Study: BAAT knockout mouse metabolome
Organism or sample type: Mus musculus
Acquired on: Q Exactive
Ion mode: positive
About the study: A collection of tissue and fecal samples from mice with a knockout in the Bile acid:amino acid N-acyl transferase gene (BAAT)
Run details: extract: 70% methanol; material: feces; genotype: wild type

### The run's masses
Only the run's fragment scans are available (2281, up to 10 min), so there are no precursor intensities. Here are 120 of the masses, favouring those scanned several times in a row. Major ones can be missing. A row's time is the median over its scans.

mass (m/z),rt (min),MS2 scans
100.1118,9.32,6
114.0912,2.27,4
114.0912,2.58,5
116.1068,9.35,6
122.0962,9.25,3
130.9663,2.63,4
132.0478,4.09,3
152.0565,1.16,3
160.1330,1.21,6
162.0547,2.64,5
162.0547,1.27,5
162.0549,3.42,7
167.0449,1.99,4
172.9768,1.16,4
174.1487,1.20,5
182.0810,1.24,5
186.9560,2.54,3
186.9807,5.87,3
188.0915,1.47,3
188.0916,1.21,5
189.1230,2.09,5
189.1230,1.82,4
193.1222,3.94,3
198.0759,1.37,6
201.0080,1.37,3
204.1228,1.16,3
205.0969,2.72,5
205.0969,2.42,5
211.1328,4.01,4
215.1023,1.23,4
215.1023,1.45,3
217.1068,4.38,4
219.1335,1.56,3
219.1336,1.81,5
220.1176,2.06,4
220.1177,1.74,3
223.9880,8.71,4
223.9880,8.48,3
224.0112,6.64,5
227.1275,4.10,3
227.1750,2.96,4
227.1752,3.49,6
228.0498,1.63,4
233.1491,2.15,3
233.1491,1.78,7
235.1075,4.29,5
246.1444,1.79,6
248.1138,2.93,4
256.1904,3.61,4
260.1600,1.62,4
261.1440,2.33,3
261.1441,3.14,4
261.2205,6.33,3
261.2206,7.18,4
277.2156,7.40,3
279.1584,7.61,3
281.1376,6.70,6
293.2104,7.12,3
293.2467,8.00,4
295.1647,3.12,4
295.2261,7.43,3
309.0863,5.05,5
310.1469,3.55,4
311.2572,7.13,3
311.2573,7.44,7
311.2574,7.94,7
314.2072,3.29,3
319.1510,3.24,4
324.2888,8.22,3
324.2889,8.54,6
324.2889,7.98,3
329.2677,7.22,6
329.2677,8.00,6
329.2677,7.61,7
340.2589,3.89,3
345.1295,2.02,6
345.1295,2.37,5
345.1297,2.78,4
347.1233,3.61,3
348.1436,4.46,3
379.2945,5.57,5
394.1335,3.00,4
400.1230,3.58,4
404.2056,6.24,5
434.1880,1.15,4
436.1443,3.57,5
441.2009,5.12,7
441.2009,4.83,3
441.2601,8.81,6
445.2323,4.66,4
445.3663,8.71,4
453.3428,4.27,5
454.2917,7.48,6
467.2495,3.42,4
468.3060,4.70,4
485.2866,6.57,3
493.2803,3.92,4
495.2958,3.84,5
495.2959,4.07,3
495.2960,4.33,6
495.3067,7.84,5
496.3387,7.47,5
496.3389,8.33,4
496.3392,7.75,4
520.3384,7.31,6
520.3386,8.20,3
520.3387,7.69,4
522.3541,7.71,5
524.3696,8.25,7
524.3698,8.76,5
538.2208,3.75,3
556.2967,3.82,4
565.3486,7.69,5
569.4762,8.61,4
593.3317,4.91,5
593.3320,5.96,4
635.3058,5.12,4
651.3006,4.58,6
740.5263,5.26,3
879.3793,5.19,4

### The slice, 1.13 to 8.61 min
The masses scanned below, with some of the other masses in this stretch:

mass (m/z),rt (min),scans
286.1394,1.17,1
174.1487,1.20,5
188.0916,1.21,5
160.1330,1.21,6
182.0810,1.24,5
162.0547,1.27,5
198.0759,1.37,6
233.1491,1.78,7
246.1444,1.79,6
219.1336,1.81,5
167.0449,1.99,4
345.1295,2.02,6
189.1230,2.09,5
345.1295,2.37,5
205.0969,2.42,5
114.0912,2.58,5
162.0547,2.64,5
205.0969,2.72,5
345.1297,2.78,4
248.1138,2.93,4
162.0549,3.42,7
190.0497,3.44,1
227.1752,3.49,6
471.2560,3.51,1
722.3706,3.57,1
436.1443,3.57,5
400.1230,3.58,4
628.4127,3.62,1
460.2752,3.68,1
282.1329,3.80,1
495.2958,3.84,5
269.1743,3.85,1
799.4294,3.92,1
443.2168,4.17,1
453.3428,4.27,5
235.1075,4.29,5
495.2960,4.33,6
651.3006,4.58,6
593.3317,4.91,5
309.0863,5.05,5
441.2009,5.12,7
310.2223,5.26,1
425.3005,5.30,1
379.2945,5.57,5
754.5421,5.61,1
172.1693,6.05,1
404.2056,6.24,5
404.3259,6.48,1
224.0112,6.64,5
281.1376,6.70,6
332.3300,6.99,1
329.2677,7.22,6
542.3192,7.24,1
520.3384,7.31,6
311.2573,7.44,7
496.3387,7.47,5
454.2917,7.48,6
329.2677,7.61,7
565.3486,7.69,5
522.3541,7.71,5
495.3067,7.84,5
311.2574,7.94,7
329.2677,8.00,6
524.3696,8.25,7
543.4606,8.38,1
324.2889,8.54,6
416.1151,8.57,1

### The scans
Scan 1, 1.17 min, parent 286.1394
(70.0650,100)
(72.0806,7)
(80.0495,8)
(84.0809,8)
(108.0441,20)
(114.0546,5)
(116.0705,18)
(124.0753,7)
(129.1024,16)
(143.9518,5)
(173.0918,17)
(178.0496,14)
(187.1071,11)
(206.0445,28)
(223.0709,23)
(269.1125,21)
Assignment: Ion formula probably C12H20N3O5+. (p = 0.62)

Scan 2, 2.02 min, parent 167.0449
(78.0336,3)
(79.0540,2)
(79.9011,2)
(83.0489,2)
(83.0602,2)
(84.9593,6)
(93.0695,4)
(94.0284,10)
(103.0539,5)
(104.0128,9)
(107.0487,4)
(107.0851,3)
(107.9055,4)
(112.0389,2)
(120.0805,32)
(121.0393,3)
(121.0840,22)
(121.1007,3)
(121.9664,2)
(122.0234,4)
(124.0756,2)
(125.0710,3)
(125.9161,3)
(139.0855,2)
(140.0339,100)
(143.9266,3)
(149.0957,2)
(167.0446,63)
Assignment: Likely formula C7H6N2O3 ([M+H]+, ion C7H7N2O3+). (p = 0.98).
Chance of each structure for C7H6N2O3 [M+H]+: 6-carbamoylpyridine-2-carboxylic acid, NC(=O)c1cccc(C(=O)O)n1: 0.14; 2-carbamoylpyridine-4-carboxylic acid, NC(=O)c1cc(C(=O)O)ccn1: 0.05; none of these: 0.81

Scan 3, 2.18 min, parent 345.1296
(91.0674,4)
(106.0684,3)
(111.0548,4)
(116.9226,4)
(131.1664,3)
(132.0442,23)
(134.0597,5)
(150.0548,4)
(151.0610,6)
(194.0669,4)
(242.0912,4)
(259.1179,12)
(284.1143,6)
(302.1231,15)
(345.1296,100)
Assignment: Ion formula C15H17N6O4+; adduct and structure open. May be an in-source fragment. (p = 0.94)

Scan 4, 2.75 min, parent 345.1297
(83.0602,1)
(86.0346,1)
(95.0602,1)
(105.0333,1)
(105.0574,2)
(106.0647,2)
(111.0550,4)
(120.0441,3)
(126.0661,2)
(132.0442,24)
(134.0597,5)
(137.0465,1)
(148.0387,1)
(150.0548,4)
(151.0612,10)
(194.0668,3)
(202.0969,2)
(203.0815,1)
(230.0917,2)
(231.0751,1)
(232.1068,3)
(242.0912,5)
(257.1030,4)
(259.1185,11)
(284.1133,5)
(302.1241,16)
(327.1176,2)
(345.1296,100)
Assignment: Ion formula C15H17N6O4+; adduct and structure open. May be an in-source fragment. (p = 0.97)

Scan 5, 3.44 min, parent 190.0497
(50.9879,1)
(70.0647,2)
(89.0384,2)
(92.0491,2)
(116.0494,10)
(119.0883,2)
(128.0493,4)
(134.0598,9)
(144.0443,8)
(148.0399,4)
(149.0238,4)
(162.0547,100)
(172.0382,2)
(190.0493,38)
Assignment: Kynurenic acid, C10H7NO3, [M+H]+, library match (level 2). SMILES [nH]1c(C(=O)O)cc(=O)c2ccccc12 Alternative with the same formula: 1-oxo-1,2-dihydroisoquinoline-3-carboxylic acid (O=C(O)c1cc2ccccc2c(=O)[nH]1).

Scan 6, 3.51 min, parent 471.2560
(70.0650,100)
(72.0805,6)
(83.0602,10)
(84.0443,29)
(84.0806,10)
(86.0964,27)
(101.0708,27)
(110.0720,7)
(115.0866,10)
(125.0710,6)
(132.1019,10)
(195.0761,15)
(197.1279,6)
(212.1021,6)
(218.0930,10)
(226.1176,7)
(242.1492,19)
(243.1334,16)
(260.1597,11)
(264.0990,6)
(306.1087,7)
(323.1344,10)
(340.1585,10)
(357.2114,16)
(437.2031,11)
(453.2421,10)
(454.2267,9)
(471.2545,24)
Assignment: Assigned product ions: 86.0964 C5H12N+, 84.0443 C4H6NO+, 70.0650 C4H8N+. Likely formula C20H34N6O7 ([M+H]+, ion C20H35N6O7+). (p = 0.96).
Chance of each structure for C20H34N6O7 [M+H]+: CC(C)CC(NC(=O)C(CCC(N)=O)NC(=O)C1CCCN1C(=O)C(N)CC(N)=O)C(=O)O (in silico): 0.09; CCC(C)C(NC(=O)C(CCC(N)=O)NC(=O)C1CCCN1C(=O)C(N)CC(N)=O)C(=O)O (in silico): 0.04; none of these: 0.87

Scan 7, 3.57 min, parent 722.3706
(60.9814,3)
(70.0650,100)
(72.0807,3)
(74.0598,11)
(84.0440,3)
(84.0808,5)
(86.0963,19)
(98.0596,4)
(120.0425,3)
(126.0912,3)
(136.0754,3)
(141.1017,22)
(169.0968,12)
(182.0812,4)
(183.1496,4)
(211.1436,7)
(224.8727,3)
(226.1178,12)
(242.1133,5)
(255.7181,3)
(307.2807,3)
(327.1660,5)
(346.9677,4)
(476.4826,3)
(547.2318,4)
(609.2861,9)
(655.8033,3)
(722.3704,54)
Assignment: Likely formula C33H51N7O11 ([M+H]+, ion C33H52N7O11+). (p = 0.91).
Chance of each structure for C33H51N7O11 [M+H]+: CC(C)CC(N)C(=O)N1CCCC1C(=O)NC(C)C(=O)NCC(=O)NC(C(=O)NC(C(=O)NC(Cc1ccc(O)cc1)C(=O)O)C(C)O)C(C)O (in silico): 0.16; none of these: 0.84

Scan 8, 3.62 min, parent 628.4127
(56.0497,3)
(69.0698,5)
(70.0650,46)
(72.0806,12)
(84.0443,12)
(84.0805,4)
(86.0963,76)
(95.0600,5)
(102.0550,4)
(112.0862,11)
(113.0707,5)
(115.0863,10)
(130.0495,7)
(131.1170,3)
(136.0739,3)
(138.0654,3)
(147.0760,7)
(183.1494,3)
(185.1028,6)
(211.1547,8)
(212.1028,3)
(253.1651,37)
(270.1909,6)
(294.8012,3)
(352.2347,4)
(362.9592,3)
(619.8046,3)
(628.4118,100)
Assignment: Fragment formulas: 86.0963 C5H12N+, 70.0650 C4H8N+. Likely formula C28H53N9O7 ([M+H]+, ion C28H54N9O7+). (p = 0.97). Likely class: Polypeptides.
Chance of each structure for C28H53N9O7 [M+H]+: CCC(C)C(N)C(=O)NC(CCCNC(=N)N)C(=O)NC(C(=O)NC(C(=O)NC(CCC(N)=O)C(=O)O)C(C)CC)C(C)C (in silico): 0.09; CCC(C)C(NC(=O)C(NC(=O)C(CCCN=C(N)N)NC(=O)C(N)CC(C)C)C(C)C)C(=O)NC(CCC(N)=O)C(=O)O: 0.04; none of these: 0.87

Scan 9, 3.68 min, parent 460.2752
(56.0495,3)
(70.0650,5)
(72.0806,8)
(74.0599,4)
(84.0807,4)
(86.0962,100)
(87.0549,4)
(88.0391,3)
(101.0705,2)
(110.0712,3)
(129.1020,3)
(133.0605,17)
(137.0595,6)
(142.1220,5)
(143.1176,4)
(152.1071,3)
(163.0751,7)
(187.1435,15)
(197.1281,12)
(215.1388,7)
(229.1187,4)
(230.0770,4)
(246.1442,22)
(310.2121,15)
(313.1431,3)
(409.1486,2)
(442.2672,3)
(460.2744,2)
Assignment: Likely formula C20H37N5O7 ([M+H]+, ion C20H38N5O7+). (p = 0.97).
Chance of each structure for C20H37N5O7 [M+H]+: CC(C)CC(N)C(=O)NC(C(=O)NC(CC(C)C)C(=O)NC(CC(N)=O)C(=O)O)C(C)O (in silico): 0.11; none of these: 0.89

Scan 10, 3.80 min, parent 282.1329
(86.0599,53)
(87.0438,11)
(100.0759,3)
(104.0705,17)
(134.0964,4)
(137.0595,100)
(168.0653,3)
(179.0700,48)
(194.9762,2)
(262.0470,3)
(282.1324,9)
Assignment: Peaks explained: 179.0700 C10H11O3+, 137.0595 C8H9O2+, 104.0705 C4H10NO2+, 86.0599 C4H8NO+. Ion formula C14H20NO5+; adduct and structure open. (p = 1.00)

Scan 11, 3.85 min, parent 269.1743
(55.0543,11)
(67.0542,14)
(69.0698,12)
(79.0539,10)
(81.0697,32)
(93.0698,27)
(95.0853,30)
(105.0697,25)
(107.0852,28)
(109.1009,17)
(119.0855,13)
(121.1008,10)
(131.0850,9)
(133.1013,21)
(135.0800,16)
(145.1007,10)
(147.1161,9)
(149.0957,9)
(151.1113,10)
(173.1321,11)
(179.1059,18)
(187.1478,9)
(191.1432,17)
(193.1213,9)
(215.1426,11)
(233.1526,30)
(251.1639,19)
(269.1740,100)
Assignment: Ion formula C15H25O4+; adduct and structure open. (p = 1.00).
Chance of each structure for C15H24O4 [M+H]+: CC1CCC2C(C)COC3OC4(C)CCC1C32OO4: 0.07; Deoxydihydro-artemisinin, CC1CCC2C(C)C(O)OC3OC4(C)CCC1C32O4: 0.06; none of these: 0.87

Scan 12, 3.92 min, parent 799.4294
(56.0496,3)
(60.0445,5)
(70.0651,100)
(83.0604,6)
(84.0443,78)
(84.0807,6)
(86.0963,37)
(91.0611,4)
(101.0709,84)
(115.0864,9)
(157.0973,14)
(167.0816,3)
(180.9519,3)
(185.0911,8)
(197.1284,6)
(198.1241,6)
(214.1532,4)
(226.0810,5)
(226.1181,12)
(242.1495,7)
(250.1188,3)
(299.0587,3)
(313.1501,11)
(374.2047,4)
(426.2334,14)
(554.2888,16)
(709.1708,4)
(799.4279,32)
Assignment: Likely formula C34H58N10O12 ([M+H]+, ion C34H59N10O12+). (p = 0.90)

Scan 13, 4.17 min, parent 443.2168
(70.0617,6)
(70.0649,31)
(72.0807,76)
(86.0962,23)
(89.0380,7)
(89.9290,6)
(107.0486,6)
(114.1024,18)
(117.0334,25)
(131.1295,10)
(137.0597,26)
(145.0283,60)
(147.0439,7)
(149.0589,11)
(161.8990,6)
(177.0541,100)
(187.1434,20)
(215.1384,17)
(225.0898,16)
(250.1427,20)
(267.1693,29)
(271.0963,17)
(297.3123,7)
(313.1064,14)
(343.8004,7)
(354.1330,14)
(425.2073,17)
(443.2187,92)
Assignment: Ion formula C24H31N2O6+; adduct and structure open. (p = 0.99)

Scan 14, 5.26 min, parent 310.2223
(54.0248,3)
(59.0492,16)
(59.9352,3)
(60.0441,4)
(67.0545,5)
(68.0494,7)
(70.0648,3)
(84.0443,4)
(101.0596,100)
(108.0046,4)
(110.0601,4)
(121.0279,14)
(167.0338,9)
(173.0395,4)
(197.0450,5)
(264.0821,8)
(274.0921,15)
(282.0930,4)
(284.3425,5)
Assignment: Peaks explained: 121.0279 C7H5O2+, 101.0596 C5H9O2+, 67.0545 C5H7+, 59.0492 C3H7O+. Likely formula C14H28O6 ([M+NH4]+, ion C14H32NO6+). (p = 0.96).
Chance of each structure for C14H28O6 [M+NH4]+: CC(=O)OCC(C)OCC(C)OCC(C)OCC(C)O (in silico): 0.06; CC(=O)OC(C)COC(C)COC(C)COC(C)CO (in silico): 0.04; none of these: 0.90

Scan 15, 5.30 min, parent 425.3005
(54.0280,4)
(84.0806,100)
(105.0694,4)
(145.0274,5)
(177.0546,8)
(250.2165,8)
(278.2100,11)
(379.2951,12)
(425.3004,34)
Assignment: Fragments: 379.2951 C22H39N2O3+, 84.0806 C5H10N+. Level 4: C23H40N2O5 | [M+H]+.

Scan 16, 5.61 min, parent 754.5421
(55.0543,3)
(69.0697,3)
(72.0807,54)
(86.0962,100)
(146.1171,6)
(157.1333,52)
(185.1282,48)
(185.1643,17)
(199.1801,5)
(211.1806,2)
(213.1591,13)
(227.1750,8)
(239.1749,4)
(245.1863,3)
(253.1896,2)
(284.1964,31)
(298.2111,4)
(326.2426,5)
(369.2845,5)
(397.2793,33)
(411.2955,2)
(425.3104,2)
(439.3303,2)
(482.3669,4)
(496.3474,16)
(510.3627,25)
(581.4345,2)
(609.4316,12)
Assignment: Likely formula C38H71N7O8 ([M+H]+, ion C38H72N7O8+). (p = 0.97)

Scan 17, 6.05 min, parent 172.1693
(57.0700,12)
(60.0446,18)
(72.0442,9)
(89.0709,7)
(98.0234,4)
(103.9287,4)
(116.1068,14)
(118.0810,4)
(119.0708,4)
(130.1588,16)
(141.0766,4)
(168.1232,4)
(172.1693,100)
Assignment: Likely formula C10H21NO ([M+H]+, ion C10H22NO+). (p = 0.96).
Chance of each structure for C10H21NO [M+H]+: N,N-Dibutylacetamide, CCCCN(CCCC)C(C)=O: 0.50; none of these: 0.50

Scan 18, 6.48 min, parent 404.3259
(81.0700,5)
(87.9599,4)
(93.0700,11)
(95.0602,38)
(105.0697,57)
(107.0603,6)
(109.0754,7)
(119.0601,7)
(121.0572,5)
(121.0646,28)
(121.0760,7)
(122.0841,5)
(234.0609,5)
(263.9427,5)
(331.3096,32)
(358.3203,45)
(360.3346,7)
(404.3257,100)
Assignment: Fragments: 358.3203 C23H40N3+, 105.0697 C8H9+, 95.0602 C5H7N2+. Ion formula probably C24H42N3O2+. (p = 0.76)

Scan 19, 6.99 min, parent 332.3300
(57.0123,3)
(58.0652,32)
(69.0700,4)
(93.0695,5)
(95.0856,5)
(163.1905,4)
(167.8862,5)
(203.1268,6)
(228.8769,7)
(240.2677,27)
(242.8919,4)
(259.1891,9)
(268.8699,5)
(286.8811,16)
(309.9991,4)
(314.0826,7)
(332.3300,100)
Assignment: [M]+ of C23H42N: Benzyl-dimethyl-tetradecylammonium, CCCCCCCCCCCCCC[N+](C)(C)Cc1ccccc1, or an isomer much like it. (p = 0.92)

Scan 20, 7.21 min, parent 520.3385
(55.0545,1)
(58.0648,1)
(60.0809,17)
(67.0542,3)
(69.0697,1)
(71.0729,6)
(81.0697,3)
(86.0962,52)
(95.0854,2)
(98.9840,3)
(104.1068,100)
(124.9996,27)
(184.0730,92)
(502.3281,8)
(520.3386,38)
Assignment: Level 3: LPC 18:2 | C26H50NO7P | [M+H]+. Double-bond position and branching are not determined.

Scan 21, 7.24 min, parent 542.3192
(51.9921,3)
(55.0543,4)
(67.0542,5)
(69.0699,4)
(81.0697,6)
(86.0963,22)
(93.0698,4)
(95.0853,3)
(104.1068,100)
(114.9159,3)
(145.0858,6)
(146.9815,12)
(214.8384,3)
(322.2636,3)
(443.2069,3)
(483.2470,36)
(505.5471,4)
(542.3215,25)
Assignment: Elutes with scan 20, and together they fit one molecule, C26H50NO7P, as [M+H]+ there and [M+Na]+ here. That would make the ion C26H50NNaO7P+.

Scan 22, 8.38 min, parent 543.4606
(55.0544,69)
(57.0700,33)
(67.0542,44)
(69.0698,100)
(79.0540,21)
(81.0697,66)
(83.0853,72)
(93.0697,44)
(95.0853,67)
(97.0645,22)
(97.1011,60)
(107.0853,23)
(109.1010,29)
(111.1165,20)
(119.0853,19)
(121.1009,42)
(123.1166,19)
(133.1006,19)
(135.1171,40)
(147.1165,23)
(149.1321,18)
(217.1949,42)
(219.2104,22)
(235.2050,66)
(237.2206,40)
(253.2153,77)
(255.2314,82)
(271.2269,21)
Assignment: Fragments: 255.2314 C16H31O2+, 253.2153 C16H29O2+, 95.0853 C7H11+, 83.0853 C6H11+, 69.0698 C5H9+, 55.0544 C4H7+. Formula only (level 4): C32H62O6, [M+H]+.

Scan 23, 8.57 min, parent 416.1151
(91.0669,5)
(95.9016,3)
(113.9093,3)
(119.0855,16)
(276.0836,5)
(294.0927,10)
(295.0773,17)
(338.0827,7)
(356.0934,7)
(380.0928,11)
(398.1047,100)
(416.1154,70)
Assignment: Likely formula C15H23NO11 ([M+Na]+, ion C15H23NNaO11+). This ion alone may not settle the call. (p = 0.90)

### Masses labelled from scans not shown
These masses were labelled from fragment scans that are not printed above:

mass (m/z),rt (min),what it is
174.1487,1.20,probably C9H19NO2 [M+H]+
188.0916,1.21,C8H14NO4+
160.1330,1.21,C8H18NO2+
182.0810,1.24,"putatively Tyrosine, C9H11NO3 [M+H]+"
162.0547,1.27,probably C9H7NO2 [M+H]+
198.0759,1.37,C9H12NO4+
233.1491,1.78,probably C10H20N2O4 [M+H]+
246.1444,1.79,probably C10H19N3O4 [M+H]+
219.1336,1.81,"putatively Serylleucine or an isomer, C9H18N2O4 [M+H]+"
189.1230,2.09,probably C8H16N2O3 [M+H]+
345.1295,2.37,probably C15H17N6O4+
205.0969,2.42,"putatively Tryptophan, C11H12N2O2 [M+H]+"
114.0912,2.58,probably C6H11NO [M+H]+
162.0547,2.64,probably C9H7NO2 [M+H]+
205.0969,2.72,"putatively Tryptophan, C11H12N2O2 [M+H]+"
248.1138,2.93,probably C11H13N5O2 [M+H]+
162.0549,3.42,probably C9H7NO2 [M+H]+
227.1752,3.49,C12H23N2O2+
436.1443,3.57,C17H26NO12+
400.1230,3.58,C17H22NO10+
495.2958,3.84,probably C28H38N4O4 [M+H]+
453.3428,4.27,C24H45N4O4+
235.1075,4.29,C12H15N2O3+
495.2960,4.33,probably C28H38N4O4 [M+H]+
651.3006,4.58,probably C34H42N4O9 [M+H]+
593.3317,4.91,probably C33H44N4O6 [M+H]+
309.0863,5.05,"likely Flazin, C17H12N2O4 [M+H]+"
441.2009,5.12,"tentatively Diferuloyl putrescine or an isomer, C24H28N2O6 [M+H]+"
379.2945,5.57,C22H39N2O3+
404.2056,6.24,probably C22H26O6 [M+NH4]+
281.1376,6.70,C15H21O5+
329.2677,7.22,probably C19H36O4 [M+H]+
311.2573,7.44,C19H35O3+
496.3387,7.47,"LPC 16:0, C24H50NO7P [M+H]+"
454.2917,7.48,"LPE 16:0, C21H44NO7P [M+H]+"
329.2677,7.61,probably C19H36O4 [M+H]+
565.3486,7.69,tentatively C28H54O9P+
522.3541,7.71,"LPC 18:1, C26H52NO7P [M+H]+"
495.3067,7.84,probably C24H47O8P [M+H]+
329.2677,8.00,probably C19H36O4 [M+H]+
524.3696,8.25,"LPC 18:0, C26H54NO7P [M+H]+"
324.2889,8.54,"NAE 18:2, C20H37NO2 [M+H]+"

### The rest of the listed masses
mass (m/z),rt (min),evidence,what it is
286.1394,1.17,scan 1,tentatively C12H20N3O5+
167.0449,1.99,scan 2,probably C7H6N2O3 [M+H]+
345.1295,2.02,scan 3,probably C15H17N6O4+
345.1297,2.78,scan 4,probably C15H17N6O4+
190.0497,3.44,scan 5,"putatively Kynurenic acid or an isomer, C10H7NO3 [M+H]+"
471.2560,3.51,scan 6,probably C20H34N6O7 [M+H]+
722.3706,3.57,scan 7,probably C33H51N7O11 [M+H]+
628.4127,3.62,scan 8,probably C28H53N9O7 [M+H]+
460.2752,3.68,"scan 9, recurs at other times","probably C20H37N5O7 [M+H]+ (perhaps background, or a peak's tail)"
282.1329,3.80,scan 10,C14H20NO5+
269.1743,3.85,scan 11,C15H25O4+
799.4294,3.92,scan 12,probably C34H58N10O12 [M+H]+
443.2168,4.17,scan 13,C24H31N2O6+
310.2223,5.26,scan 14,probably C14H28O6 [M+NH4]+
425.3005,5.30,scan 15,probably C23H40N2O5 [M+H]+
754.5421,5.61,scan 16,probably C38H71N7O8 [M+H]+
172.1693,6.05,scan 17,probably C10H21NO [M+H]+
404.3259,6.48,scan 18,tentatively C24H42N3O2+
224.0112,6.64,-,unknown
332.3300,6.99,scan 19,"Benzyl-dimethyl-tetradecylammonium or an isomer, C23H42N [M]+, usually a lab contaminant"
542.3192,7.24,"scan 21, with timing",probably [M+Na]+ of the molecule that gives 520.3384 (LPC 18:2)
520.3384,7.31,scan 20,"LPC 18:2, C26H50NO7P [M+H]+"
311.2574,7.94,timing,probably [M+H-H2O]+ of the molecule that gives 329.2677 (C19H36O4)
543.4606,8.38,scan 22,probably C32H62O6 [M+H]+
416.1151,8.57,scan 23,probably C15H23NO11 [M+Na]+

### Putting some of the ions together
- At 7.31 min, 2 masses probably come from one molecule, LPC 18:2 (C26H50NO7P): 520.3384 [M+H]+ and 542.3192 [M+Na]+.
- At 8.00 min, 2 masses probably come from one molecule, C19H36O4: 329.2677 [M+H]+ and 311.2574 [M+H-H2O]+.